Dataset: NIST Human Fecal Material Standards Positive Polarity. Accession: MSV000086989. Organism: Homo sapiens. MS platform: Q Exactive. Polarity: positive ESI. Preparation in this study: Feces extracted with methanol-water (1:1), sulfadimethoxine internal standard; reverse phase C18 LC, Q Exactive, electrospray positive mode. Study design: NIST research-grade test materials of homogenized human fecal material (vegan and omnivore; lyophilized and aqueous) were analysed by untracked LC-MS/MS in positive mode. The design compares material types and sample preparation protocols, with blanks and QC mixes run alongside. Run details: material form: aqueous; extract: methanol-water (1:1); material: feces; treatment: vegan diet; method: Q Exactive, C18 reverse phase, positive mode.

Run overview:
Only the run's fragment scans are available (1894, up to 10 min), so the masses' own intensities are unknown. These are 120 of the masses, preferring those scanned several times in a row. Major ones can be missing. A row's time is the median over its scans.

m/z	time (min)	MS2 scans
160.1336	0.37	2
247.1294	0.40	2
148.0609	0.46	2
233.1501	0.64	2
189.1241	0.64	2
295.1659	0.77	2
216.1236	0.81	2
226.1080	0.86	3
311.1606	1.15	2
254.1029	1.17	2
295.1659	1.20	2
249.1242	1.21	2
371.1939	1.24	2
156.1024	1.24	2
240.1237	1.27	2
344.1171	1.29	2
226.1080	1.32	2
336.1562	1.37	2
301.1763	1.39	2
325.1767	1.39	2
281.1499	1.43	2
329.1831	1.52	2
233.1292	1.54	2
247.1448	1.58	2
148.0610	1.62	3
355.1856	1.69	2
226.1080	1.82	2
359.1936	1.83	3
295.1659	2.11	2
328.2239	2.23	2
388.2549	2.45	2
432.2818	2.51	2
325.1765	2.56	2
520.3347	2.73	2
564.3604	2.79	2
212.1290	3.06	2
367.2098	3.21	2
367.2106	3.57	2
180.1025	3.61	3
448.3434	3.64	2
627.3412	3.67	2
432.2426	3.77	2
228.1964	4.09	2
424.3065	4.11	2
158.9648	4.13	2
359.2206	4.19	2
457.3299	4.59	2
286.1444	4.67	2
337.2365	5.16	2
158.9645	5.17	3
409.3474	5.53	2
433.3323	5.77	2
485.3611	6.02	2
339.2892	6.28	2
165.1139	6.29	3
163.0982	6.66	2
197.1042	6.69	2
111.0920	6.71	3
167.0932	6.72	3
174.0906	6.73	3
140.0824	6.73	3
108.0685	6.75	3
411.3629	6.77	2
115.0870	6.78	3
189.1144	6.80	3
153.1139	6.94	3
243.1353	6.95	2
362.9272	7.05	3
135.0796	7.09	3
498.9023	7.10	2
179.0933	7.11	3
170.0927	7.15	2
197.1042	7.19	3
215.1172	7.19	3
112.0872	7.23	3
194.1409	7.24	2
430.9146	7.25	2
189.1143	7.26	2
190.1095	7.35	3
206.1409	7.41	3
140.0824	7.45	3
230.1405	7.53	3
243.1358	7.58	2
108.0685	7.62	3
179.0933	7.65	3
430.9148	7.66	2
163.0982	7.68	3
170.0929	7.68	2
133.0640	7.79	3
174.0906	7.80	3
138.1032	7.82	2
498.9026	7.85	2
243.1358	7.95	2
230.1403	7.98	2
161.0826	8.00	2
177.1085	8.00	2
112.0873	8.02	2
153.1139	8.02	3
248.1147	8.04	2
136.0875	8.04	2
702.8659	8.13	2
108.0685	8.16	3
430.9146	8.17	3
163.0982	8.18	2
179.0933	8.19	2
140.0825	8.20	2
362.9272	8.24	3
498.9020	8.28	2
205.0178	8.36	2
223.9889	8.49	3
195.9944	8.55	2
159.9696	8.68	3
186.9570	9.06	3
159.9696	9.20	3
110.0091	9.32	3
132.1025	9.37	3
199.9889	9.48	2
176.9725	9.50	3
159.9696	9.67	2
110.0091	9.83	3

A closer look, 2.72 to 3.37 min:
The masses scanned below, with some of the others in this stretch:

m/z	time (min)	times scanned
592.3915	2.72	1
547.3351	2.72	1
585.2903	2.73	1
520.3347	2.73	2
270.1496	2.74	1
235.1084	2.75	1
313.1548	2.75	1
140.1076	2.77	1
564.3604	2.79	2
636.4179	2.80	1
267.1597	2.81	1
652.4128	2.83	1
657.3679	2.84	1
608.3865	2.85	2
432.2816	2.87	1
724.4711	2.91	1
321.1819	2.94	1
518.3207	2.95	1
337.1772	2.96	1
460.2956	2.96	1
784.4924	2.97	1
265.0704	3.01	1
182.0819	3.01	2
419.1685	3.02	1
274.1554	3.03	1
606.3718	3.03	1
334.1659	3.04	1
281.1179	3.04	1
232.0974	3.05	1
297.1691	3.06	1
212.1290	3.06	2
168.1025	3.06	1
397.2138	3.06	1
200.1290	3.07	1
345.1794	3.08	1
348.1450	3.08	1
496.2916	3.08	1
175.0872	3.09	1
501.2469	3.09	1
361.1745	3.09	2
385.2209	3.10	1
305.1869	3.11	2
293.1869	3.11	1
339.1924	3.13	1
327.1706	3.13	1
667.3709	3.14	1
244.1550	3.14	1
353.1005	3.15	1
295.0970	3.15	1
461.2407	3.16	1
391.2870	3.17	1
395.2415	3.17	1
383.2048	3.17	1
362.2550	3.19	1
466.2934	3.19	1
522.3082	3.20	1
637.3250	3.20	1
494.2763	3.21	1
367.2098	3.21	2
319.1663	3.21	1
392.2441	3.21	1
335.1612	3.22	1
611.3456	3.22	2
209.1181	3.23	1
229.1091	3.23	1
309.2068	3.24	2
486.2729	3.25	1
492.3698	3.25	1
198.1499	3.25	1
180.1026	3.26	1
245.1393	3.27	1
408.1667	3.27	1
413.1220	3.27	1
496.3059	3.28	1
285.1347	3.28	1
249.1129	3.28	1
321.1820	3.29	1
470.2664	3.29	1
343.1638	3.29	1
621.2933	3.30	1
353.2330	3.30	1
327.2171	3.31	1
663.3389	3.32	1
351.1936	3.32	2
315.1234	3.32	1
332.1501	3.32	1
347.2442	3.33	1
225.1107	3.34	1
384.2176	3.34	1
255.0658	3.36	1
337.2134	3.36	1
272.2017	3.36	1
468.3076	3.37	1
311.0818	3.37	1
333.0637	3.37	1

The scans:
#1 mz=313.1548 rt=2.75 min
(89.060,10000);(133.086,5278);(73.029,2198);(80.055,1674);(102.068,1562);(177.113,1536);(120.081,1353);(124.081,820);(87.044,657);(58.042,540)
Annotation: [M+H]+ of C18H20N2O3; probably Phe-Phe, NC(Cc1ccccc1)C(=O)NC(Cc1ccccc1)C(=O)O or a near isomer.
Peak assignments: m/z 120.081 C8H10N+; m/z 87.044 C4H7O2+; m/z 73.029 C3H5O2+

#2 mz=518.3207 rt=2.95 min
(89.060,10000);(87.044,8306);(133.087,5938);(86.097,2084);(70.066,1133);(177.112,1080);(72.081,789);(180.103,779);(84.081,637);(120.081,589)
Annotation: Best ion formula, uncertain: C22H48NO12+.
Peak assignments: m/z 180.103 C10H14NO2+; m/z 177.112 C8H17O4+; m/z 133.087 C6H13O3+; m/z 89.060 C4H9O2+; m/z 87.044 C4H7O2+

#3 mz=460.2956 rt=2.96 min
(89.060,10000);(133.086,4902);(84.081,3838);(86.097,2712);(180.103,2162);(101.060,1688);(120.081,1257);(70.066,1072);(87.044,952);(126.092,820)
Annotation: Fragments with one fitting formula: 133.086 C6H13O3+, 126.092 C7H12NO+, 120.081 C8H10N+, 101.060 C5H9O2+, 89.060 C4H9O2+, 87.044 C4H7O2+, 86.097 C5H12N+, 84.081 C5H10N+, 70.066 C4H8N+. Often a marker: 133.086 (polyethylene glycol unit), 89.060 (polyethylene glycol unit), 86.097 (leucine or isoleucine immonium); isomers are possible.

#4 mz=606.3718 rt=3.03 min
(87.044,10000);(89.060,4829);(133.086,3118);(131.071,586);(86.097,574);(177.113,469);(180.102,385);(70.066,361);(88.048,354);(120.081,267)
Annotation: C26H56NO14+; most likely C26H52O14 as [M+NH4]+. No structure assigned. Class: Carboxylic acids and derivatives.
Chance of each structure for C26H52O14 [M+NH4]+: CC(=O)OCCOCCOCCOCCOCCOCCOCCOCCOCCOCCOCCOCCO (in silico), p=0.23; something else, p=0.77
Peak assignments: m/z 177.113 C8H17O4+; m/z 133.086 C6H13O3+; m/z 131.071 C6H11O3+; m/z 89.060 C4H9O2+; m/z 87.044 C4H7O2+

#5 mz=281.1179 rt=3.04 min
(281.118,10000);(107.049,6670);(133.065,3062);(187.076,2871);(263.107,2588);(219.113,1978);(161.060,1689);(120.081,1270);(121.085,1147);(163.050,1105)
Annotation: Level 4: C18H17O3+.
Peak assignments: m/z 281.118 precursor; m/z 263.107 C18H15O2+ (H2O lost); m/z 187.076 C12H11O2+ (C6H6O lost); m/z 161.060 C10H9O2+; m/z 133.065 C9H9O+; m/z 107.049 C7H7O+

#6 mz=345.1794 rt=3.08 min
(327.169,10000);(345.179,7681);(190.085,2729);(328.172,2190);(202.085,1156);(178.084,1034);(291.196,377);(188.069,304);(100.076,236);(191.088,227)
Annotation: Candidate ion formulas, none certain: C17H26N2NaO4+, score 0.24. Losses from the precursor: H2O to 327.169.

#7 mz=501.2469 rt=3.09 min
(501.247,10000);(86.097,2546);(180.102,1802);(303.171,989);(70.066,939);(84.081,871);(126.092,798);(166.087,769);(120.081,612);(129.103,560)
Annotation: Fragments with one fitting formula: 166.087 C9H12NO2+, 129.103 C6H13N2O+, 126.092 C7H12NO+, 120.081 C8H10N+, 86.097 C5H12N+, 84.081 C5H10N+, 70.066 C4H8N+. Often a marker: 120.081 (phenylalanine immonium), 86.097 (leucine or isoleucine immonium), 84.081 (lysine or pipecolate immonium); isomers are possible.

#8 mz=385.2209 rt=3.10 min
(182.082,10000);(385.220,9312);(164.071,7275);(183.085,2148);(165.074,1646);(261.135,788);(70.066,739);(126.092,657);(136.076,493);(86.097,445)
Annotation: Ion formula C18H34NaO7+; adduct and structure open. This ion alone may not settle the call. Much of the strong signal is not assigned to this ion.

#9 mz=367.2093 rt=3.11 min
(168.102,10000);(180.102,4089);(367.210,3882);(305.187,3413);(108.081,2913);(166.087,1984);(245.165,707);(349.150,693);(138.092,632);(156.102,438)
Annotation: Best ion formula, uncertain: C18H32NaO6+. This ion alone may not settle the call. Much of the strong signal is not assigned to this ion.

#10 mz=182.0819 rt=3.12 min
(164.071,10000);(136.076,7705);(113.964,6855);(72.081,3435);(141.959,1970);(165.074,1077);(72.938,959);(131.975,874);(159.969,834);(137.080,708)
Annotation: Best ion formula, uncertain: C9H12NO3+.
Chance of each structure for C9H11NO3 [M+H]+: Tyrosine, NC(Cc1ccc(O)cc1)C(=O)O, p=0.12; something else, p=0.88
Peak assignments: m/z 164.071 C9H10NO2+ (H2O lost); m/z 136.076 C8H10NO+ (CH2O2 lost)

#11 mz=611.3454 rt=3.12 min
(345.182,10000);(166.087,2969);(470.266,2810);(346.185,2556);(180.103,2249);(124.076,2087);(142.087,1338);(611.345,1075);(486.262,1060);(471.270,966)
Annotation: C33H47N4O7+; most likely C33H46N4O7 as [M+H]+. No structure assigned. Class: Tetrapyrroles and derivatives.
Chance of each structure for C33H46N4O7 [M+H]+: CCC1C(C=C2NC(Cc3[nH]c(CC4NC(=O)C(C(C)O)=C4C)c(C)c3CCC(=O)O)=C(CCC(=O)O)C2C)NC(=O)C1C, p=0.09; CCC1C(CC2=NC(Cc3[nH]c(CC4NC(=O)C(CCO)=C4C)c(C)c3CCC(=O)O)C(CCC(=O)O)=C2C)NC(=O)C1C (in silico), p=0.07; CCC1=C(C)C(Cc2[nH]c(Cc3[nH]c(CC4NC(=O)C(C)C4CCO)c(C)c3CCC(=O)O)c(CCC(=O)O)c2C)NC1=O (in silico), p=0.04; something else, p=0.80
Peak assignments: m/z 611.345 precursor; m/z 486.262 C26H36N3O6+; m/z 470.266 C26H36N3O5+; m/z 345.182 C19H25N2O4+; m/z 180.103 C10H14NO2+; m/z 166.087 C9H12NO2+; m/z 142.087 C7H12NO2+; m/z 124.076 C7H10NO+

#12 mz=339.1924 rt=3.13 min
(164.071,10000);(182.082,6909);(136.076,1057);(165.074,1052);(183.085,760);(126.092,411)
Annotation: Best ion formula, uncertain: C17H27N2O5+. This ion alone may not settle the call.
Peak assignments: m/z 182.082 C9H12NO3+; m/z 164.071 C9H10NO2+; m/z 136.076 C8H10NO+; m/z 126.092 C7H12NO+

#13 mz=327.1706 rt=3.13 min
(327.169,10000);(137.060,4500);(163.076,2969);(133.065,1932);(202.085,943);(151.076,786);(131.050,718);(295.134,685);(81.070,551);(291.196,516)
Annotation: Candidate ion formulas, none certain: C19H23N2O3+, score 0.28. Fragments with one fitting formula: 151.076 C9H11O2+, 137.060 C8H9O2+, 81.070 C6H9+.

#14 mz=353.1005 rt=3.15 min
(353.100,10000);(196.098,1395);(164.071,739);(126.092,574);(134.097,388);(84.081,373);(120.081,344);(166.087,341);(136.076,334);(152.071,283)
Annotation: Candidate ion formulas, none certain: C16H21N2O3S2+, score 0.11. Fragments with one fitting formula: 166.087 C9H12NO2+, 152.071 C8H10NO2+, 136.076 C8H10NO+, 134.097 C9H12N+, 126.092 C7H12NO+, 120.081 C8H10N+, 84.081 C5H10N+. Often a marker: 136.076 (tyrosine immonium), 120.081 (phenylalanine immonium), 84.081 (lysine or pipecolate immonium); isomers are possible.

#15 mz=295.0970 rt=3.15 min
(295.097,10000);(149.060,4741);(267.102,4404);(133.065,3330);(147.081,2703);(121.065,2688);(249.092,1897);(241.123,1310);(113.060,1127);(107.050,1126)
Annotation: Ion formula C18H15O4+; adduct and structure open.
Peak assignments: m/z 295.097 precursor; m/z 267.102 C17H15O3+ (CO lost); m/z 249.092 C17H13O2+ (CH2O2 lost); m/z 149.060 C9H9O2+; m/z 147.081 C10H11O+; m/z 133.065 C9H9O+; m/z 121.065 C8H9O+; m/z 113.060 C6H9O2+; m/z 107.050 C7H7O+

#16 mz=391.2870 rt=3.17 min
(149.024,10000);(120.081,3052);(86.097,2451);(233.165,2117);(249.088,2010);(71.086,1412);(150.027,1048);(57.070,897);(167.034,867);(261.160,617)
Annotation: Fragments with one fitting formula: 120.081 C8H10N+, 86.097 C5H12N+, 71.086 C5H11+, 57.070 C4H9+. Often a marker: 120.081 (phenylalanine immonium), 86.097 (leucine or isoleucine immonium); isomers are possible.

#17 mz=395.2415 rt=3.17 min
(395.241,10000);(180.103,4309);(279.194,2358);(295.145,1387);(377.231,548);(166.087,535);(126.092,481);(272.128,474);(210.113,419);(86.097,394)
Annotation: Best ion formula, uncertain: C20H36NaO6+.

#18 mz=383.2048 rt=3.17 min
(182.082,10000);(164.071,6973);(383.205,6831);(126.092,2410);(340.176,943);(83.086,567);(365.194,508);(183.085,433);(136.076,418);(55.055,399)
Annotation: Fragments with one fitting formula: 126.092 C7H12NO+, 83.086 C6H11+.

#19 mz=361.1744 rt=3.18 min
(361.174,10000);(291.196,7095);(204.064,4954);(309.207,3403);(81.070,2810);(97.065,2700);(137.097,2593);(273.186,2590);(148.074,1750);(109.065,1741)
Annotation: Ion formula C17H26N2NaO5+; adduct and structure open. This ion alone may not settle the call.
Peak assignments: m/z 361.174 precursor; m/z 204.064 C9H11NNaO3+; m/z 148.074 C7H11NNaO+; m/z 137.097 C9H13O+; m/z 109.065 C7H9O+; m/z 97.065 C6H9O+; m/z 81.070 C6H9+

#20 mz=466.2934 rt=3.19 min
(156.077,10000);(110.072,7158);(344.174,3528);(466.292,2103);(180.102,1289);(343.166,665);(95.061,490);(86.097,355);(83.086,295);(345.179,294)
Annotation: Best ion formula, uncertain: C24H40N3O6+.
Peak assignments: m/z 466.292 precursor; m/z 180.102 C10H14NO2+; m/z 156.077 C6H10N3O2+; m/z 110.072 C5H8N3+; m/z 95.061 C5H7N2+

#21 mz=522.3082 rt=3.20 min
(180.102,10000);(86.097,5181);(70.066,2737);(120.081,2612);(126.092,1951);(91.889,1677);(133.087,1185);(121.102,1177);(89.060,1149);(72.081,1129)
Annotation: Candidate ion formulas, none certain: C28H44NO8+, score 0.35. Fragments with one fitting formula: 133.087 C6H13O3+, 126.092 C7H12NO+, 121.102 C9H13+, 120.081 C8H10N+, 89.060 C4H9O2+, 86.097 C5H12N+, 72.081 C4H10N+, 70.066 C4H8N+. Often a marker: 120.081 (phenylalanine immonium), 86.097 (leucine or isoleucine immonium), 70.066 (proline immonium); isomers are possible.

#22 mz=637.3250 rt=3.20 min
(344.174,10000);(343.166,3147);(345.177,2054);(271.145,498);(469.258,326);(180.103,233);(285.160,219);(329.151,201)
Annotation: Best ion formula, uncertain: C34H45N4O8+. This ion alone may not settle the call.
Peak assignments: m/z 344.174 C19H24N2O4+•; m/z 343.166 C19H23N2O4+; m/z 271.145 C16H19N2O2+

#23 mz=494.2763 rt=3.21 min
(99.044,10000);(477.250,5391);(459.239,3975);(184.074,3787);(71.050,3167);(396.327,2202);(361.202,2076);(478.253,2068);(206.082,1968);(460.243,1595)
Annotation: Candidate ion formulas, none certain: C26H40NO8+, score 0.85. Assuming C26H40NO8+: assigned ions: 477.250 C26H37O8+, 459.239 C26H35O7+, 361.202 C21H29O5+, 206.082 C11H12NO3+, 99.044 C5H7O2+, 71.050 C4H7O+. Losses from the precursor: NH3 to 477.250, H2O + NH3 to 459.239.

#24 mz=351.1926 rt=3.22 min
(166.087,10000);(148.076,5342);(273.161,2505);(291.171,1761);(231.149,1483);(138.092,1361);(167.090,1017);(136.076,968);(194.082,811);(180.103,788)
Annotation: Best ion formula, uncertain: C18H27N2O5+.
Peak assignments: m/z 291.171 C16H23N2O3+ (C2H4O2 lost); m/z 273.161 C16H21N2O2+ (C2H6O3 lost); m/z 231.149 C14H19N2O+; m/z 194.082 C10H12NO3+; m/z 180.103 C10H14NO2+; m/z 166.087 C9H12NO2+; m/z 148.076 C9H10NO+; m/z 138.092 C8H12NO+; m/z 136.076 C8H10NO+

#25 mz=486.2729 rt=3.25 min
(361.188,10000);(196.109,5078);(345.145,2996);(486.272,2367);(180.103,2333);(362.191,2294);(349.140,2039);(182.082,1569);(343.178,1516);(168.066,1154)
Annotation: Fragments with one fitting formula: 168.066 C8H10NO3+.

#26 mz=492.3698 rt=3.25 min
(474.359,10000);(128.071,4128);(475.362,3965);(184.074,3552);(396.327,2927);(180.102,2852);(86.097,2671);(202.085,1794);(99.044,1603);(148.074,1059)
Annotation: Losses from the precursor: H2O to 474.359. Fragments with one fitting formula: 128.071 C6H10NO2+, 99.044 C5H7O2+, 86.097 C5H12N+.

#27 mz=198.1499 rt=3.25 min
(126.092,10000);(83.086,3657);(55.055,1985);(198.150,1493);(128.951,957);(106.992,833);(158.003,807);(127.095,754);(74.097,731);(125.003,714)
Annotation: Best ion formula, uncertain: C11H20NO2+.
Peak assignments: m/z 198.150 precursor; m/z 126.092 C7H12NO+ (C4H8O lost); m/z 83.086 C6H11+; m/z 74.097 C4H12N+; m/z 55.055 C4H7+

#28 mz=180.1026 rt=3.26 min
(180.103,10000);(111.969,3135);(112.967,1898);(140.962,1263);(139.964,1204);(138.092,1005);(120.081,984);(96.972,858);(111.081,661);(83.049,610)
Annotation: Best ion formula, uncertain: C10H14NO2+. May be an in-source fragment.

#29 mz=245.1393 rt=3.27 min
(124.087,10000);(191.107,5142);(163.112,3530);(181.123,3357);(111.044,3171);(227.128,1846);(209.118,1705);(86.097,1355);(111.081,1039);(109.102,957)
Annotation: Losses from the precursor: H2O to 227.128, 2 H2O to 209.118, 3 H2O to 191.107, CH2O2 + H2O to 181.123. Fragments with one fitting formula: 124.087 C6H10N3+, 111.081 C7H11O+, 111.044 C6H7O2+, 109.102 C8H13+, 86.097 C5H12N+.

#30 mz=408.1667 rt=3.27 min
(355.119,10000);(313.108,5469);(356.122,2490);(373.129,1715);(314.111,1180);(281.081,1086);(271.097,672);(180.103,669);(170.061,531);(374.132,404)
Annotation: Tentatively COc1cc(CCC(=O)O)cc(-c2cc(CCC(=O)O)cc(OC)c2O)c1O (C20H22O8, [M+NH4]+).
Chance of each structure for C20H22O8 [M+NH4]+: COc1cc(CCC(=O)O)cc(-c2cc(CCC(=O)O)cc(OC)c2O)c1O, p=0.64; something else, p=0.36
Peak assignments: m/z 373.129 C20H21O7+ (H2O + NH3 lost); m/z 355.119 C20H19O6+ (2 H2O + NH3 lost); m/z 313.108 C18H17O5+; m/z 281.081 C17H13O4+; m/z 271.097 C16H15O4+; m/z 180.103 C10H14NO2+; m/z 170.061 C11H8NO+

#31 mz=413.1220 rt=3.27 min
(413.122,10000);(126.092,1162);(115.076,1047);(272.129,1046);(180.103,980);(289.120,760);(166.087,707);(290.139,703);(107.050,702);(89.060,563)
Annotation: Comes out with scan 30, and together they fit one molecule, C20H22O8, as [M+NH4]+ there and [M+Na]+ here. From this scan alone: Fragments with one fitting formula: 166.087 C9H12NO2+, 126.092 C7H12NO+, 115.076 C6H11O2+, 107.050 C7H7O+, 89.060 C4H9O2+. Often a marker: 89.060 (polyethylene glycol unit); isomers are possible.

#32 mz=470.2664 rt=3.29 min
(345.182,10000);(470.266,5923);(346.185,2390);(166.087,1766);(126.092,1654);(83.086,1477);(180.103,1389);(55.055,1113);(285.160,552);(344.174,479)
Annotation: Best ion formula, uncertain: C26H36N3O5+. May be an in-source fragment.
Peak assignments: m/z 470.266 precursor; m/z 345.182 C19H25N2O4+; m/z 285.160 C17H21N2O2+; m/z 180.103 C10H14NO2+; m/z 166.087 C9H12NO2+; m/z 126.092 C7H12NO+; m/z 83.086 C6H11+; m/z 55.055 C4H7+

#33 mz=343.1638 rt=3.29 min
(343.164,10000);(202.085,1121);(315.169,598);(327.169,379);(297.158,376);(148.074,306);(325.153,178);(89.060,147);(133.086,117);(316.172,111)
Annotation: C17H24N2NaO4+; most likely C17H24N2O4 as [M+Na]+. No structure assigned. Class: Carboxylic acids and derivatives.
Chance of each structure for C17H24N2O4 [M+Na]+: COC(=O)C(Cc1ccccc1)NC(=O)C(CC(C)C)NC=O, p=0.25; 5-formamido-6-oxo-6-(4-phenylbutylamino)hexanoic acid, O=CNC(CCCC(=O)O)C(=O)NCCCCc1ccccc1, p=0.03; something else, p=0.72
Peak assignments: m/z 343.164 precursor; m/z 325.153 C17H22N2NaO3+ (H2O lost); m/z 315.169 C16H24N2NaO3+ (CO lost); m/z 297.158 C16H22N2NaO2+ (CH2O2 lost); m/z 202.085 C10H13NNaO2+; m/z 148.074 C7H11NNaO+

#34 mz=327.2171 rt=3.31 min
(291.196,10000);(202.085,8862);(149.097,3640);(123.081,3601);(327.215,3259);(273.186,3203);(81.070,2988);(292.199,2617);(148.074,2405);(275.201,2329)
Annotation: C18H31O5+; most likely C18H30O5 as [M+H]+. No structure assigned.
Peak assignments: m/z 327.215 precursor; m/z 291.196 C18H27O3+ (2 H2O lost); m/z 273.186 C18H25O2+ (3 H2O lost); m/z 149.097 C10H13O+; m/z 123.081 C8H11O+; m/z 81.070 C6H9+

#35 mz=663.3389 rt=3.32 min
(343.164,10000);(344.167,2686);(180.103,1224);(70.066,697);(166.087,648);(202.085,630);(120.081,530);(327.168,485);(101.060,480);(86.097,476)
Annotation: Elutes with scan 33, and together they fit one molecule, C17H24N2O4, as [M+Na]+ there and [2M+Na]+ here. The ion is then C34H48N4NaO8+.
Peak assignments: m/z 343.164 C17H24N2NaO4+; m/z 202.085 C10H13NNaO2+; m/z 180.103 C10H14NO2+; m/z 166.087 C9H12NO2+; m/z 120.081 C8H10N+; m/z 101.060 C5H9O2+; m/z 86.097 C5H12N+; m/z 70.066 C4H8N+

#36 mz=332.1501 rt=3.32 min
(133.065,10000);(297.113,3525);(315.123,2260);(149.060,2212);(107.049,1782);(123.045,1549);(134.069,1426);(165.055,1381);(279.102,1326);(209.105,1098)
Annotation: C18H22NO5+; most likely C18H18O5 as [M+NH4]+. No structure assigned.
Chance of each structure for C18H18O5 [M+NH4]+: 5-Hydroxyenterolactone, O=C1OCC(Cc2cccc(O)c2)C1Cc1cc(O)cc(O)c1, p=0.16; 4-Hydroxyenterolactone, O=C1OCC(Cc2cccc(O)c2)C1Cc1ccc(O)c(O)c1, p=0.09; 2-Hydroxyenterolactone, O=C1OCC(Cc2cccc(O)c2)C1Cc1cccc(O)c1O, p=0.04; something else, p=0.71
Peak assignments: m/z 315.123 C18H19O5+ (NH3 lost); m/z 297.113 C18H17O4+ (H2O + NH3 lost); m/z 279.102 C18H15O3+ (2 H2O + NH3 lost); m/z 209.105 C11H15NO3+•; m/z 165.055 C9H9O3+; m/z 149.060 C9H9O2+; m/z 133.065 C9H9O+; m/z 123.045 C7H7O2+; m/z 107.049 C7H7O+

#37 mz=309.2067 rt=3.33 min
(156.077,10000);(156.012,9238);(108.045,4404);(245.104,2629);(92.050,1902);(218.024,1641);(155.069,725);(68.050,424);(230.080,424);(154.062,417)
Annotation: Ion formula C18H29O4+; adduct and structure open. This scan alone may not settle the call. Much of the strong signal is not assigned to this ion.

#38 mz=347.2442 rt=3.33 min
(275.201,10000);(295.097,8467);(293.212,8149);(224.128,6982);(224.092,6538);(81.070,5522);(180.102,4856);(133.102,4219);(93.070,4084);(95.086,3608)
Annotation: C18H35O6+; most likely C18H34O6 as [M+H]+. No structure assigned.
Peak assignments: m/z 293.212 C18H29O3+ (3 H2O lost); m/z 275.201 C18H27O2+; m/z 133.102 C10H13+; m/z 95.086 C7H11+; m/z 93.070 C7H9+; m/z 81.070 C6H9+

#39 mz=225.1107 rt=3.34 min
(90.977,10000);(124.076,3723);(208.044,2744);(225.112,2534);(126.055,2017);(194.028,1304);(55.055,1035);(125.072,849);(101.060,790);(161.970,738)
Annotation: Fragments with one fitting formula: 101.060 C5H9O2+, 55.055 C4H7+.

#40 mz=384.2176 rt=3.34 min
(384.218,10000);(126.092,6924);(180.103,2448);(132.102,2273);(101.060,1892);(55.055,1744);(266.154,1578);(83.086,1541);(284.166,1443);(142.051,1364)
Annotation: Best ion formula, uncertain: C23H30NO4+.
Peak assignments: m/z 384.218 precursor; m/z 284.166 C18H22NO2+; m/z 266.154 C18H20NO+; m/z 180.103 C10H14NO2+; m/z 142.051 C6H8NO3+; m/z 132.102 C6H14NO2+; m/z 126.092 C7H12NO+; m/z 101.060 C5H9O2+; m/z 83.086 C6H11+; m/z 55.055 C4H7+

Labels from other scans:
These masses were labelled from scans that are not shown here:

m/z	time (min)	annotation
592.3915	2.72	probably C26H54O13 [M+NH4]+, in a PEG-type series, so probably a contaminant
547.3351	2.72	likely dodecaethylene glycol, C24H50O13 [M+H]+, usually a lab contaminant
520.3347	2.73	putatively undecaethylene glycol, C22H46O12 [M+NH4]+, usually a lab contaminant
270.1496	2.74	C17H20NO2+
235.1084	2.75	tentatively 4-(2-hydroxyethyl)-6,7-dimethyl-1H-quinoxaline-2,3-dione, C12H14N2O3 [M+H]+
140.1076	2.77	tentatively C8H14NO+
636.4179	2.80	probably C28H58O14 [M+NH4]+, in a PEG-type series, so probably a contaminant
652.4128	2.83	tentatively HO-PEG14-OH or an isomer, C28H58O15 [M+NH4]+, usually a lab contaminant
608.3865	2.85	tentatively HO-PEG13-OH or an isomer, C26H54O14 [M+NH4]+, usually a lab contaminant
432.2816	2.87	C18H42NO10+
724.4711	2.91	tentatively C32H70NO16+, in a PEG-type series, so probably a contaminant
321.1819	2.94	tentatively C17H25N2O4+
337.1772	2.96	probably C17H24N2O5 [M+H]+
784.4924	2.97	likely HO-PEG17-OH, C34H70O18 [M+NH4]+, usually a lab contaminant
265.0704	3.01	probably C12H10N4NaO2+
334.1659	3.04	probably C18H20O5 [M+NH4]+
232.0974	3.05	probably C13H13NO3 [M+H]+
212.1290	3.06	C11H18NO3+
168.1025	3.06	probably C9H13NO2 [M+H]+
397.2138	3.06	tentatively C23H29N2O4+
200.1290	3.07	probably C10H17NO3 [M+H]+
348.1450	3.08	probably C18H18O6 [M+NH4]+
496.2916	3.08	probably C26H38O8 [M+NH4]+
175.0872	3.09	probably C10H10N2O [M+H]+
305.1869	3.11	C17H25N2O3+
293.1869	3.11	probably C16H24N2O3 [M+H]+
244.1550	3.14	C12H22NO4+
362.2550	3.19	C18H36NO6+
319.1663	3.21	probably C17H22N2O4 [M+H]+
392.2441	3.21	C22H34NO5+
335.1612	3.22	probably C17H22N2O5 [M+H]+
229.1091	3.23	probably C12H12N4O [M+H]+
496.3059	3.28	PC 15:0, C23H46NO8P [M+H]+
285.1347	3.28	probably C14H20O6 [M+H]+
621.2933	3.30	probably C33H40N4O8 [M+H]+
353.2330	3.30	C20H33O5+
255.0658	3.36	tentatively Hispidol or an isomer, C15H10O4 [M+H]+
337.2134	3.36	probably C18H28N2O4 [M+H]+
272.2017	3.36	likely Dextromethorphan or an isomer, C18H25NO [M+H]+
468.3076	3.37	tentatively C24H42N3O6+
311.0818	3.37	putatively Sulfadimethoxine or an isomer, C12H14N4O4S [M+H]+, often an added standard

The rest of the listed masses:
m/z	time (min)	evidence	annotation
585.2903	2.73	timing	probably [M+K]+ of the molecule that gives 547.3351 (likely dodecaethylene glycol), usually a lab contaminant
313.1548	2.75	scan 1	likely Phe-Phe or an isomer, C18H20N2O3 [M+H]+
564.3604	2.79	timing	probably [M+NH4]+ of the molecule that gives 547.3351 (likely dodecaethylene glycol), usually a lab contaminant
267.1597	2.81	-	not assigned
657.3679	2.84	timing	probably [M+Na]+ of the molecule that gives 652.4128 (tentatively HO-PEG14-OH or an isomer), usually a lab contaminant
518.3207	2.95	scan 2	tentatively C22H48NO12+
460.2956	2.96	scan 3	not assigned
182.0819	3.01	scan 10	tentatively C9H12NO3+
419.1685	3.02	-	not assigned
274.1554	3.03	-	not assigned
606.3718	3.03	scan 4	probably C26H52O14 [M+NH4]+
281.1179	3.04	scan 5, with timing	probably [M+H-2H2O]+ of the molecule that gives 334.1659 (C18H20O5)
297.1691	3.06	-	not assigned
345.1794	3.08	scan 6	not assigned
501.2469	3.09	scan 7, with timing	probably [M+Na]+ of the molecule that gives 496.2916 (C26H38O8)
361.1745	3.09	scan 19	probably C17H26N2NaO5+
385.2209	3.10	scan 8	probably C18H34NaO7+ (the spectrum may be mixed)
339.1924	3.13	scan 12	tentatively C17H27N2O5+
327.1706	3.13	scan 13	not assigned
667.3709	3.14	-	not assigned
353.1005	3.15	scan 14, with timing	probably [M+Na]+ of the molecule that gives 348.1450 (C18H18O6)
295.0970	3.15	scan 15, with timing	probably [M+H-2H2O]+ of the molecule that gives 348.1450 (C18H18O6)
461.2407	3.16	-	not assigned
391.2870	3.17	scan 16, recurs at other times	not assigned (perhaps background, or a peak's tail)
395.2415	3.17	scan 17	tentatively C20H36NaO6+
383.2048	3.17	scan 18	not assigned
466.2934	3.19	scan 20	tentatively C24H40N3O6+
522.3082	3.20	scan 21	not assigned
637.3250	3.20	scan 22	tentatively C34H45N4O8+
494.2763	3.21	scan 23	not assigned
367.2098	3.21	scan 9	tentatively C18H32NaO6+ (the spectrum may be mixed)
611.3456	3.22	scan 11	probably C33H46N4O7 [M+H]+
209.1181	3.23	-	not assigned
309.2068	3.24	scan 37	probably C18H29O4+ (the spectrum may be mixed)
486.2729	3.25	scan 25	not assigned
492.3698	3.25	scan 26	not assigned
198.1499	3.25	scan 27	tentatively C11H20NO2+
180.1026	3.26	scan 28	tentatively C10H14NO2+
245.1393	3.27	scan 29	not assigned
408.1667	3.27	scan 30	tentatively COc1cc(CCC(=O)O)cc(-c2cc(CCC(=O)O)cc(OC)c2O)c1O, C20H22O8 [M+NH4]+
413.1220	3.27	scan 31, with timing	probably [M+Na]+ of the molecule that gives 408.1667 (C20H22O8)
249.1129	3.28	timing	probably [M+H-2H2O]+ of the molecule that gives 285.1347 (C14H20O6)
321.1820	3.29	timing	probably [M+H]+ of the molecule that gives 343.1638 (C17H24N2O4)
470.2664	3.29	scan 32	tentatively C26H36N3O5+
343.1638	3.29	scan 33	probably C17H24N2O4 [M+Na]+
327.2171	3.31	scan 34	probably C18H30O5 [M+H]+
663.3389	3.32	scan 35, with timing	probably [2M+Na]+ of the molecule that gives 343.1638 (C17H24N2O4)
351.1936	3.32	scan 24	tentatively C18H27N2O5+
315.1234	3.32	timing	probably [M+H]+ of the molecule that gives 332.1501 (C18H18O5)
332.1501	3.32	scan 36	probably C18H18O5 [M+NH4]+
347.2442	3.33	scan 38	probably C18H34O6 [M+H]+
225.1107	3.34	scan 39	not assigned
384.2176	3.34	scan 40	tentatively C23H30NO4+
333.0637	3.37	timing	probably [M+Na]+ of the molecule that gives 311.0818 (putatively Sulfadimethoxine or an isomer), often an added standard

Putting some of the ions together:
- At 2.72 min, 3 masses probably come from one molecule, likely dodecaethylene glycol (C24H50O13), usually a lab contaminant: 547.3351 [M+H]+, 564.3604 [M+NH4]+ and 585.2903 [M+K]+.
- At 2.83 min, 2 masses probably come from one molecule, tentatively HO-PEG14-OH or an isomer (C28H58O15), usually a lab contaminant: 652.4128 [M+NH4]+ and 657.3679 [M+Na]+.
- At 3.04 min, 2 masses probably come from one molecule, C18H20O5: 334.1659 [M+NH4]+ and 281.1179 [M+H-2H2O]+.
- At 3.08 min, 3 masses probably come from one molecule, C18H18O6: 348.1450 [M+NH4]+, 353.1005 [M+Na]+ and 295.0970 [M+H-2H2O]+.
- At 3.08 min, 2 masses probably come from one molecule, C26H38O8: 496.2916 [M+NH4]+ and 501.2469 [M+Na]+.
- At 3.27 min, 2 masses probably come from one molecule, tentatively COc1cc(CCC(=O)O)cc(-c2cc(CCC(=O)O)cc(OC)c2O)c1O (C20H22O8): 408.1667 [M+NH4]+ and 413.1220 [M+Na]+.
- At 3.28 min, 2 masses probably come from one molecule, C14H20O6: 285.1347 [M+H]+ and 249.1129 [M+H-2H2O]+.
- At 3.29 min, 3 masses probably come from one molecule, C17H24N2O4: 343.1638 [M+Na]+, 321.1820 [M+H]+ and 663.3389 [2M+Na]+.
- At 3.32 min, 2 masses probably come from one molecule, C18H18O5: 332.1501 [M+NH4]+ and 315.1234 [M+H]+.
- At 3.37 min, 2 masses probably come from one molecule, putatively Sulfadimethoxine or an isomer (C12H14N4O4S), often an added standard: 311.0818 [M+H]+ and 333.0637 [M+Na]+.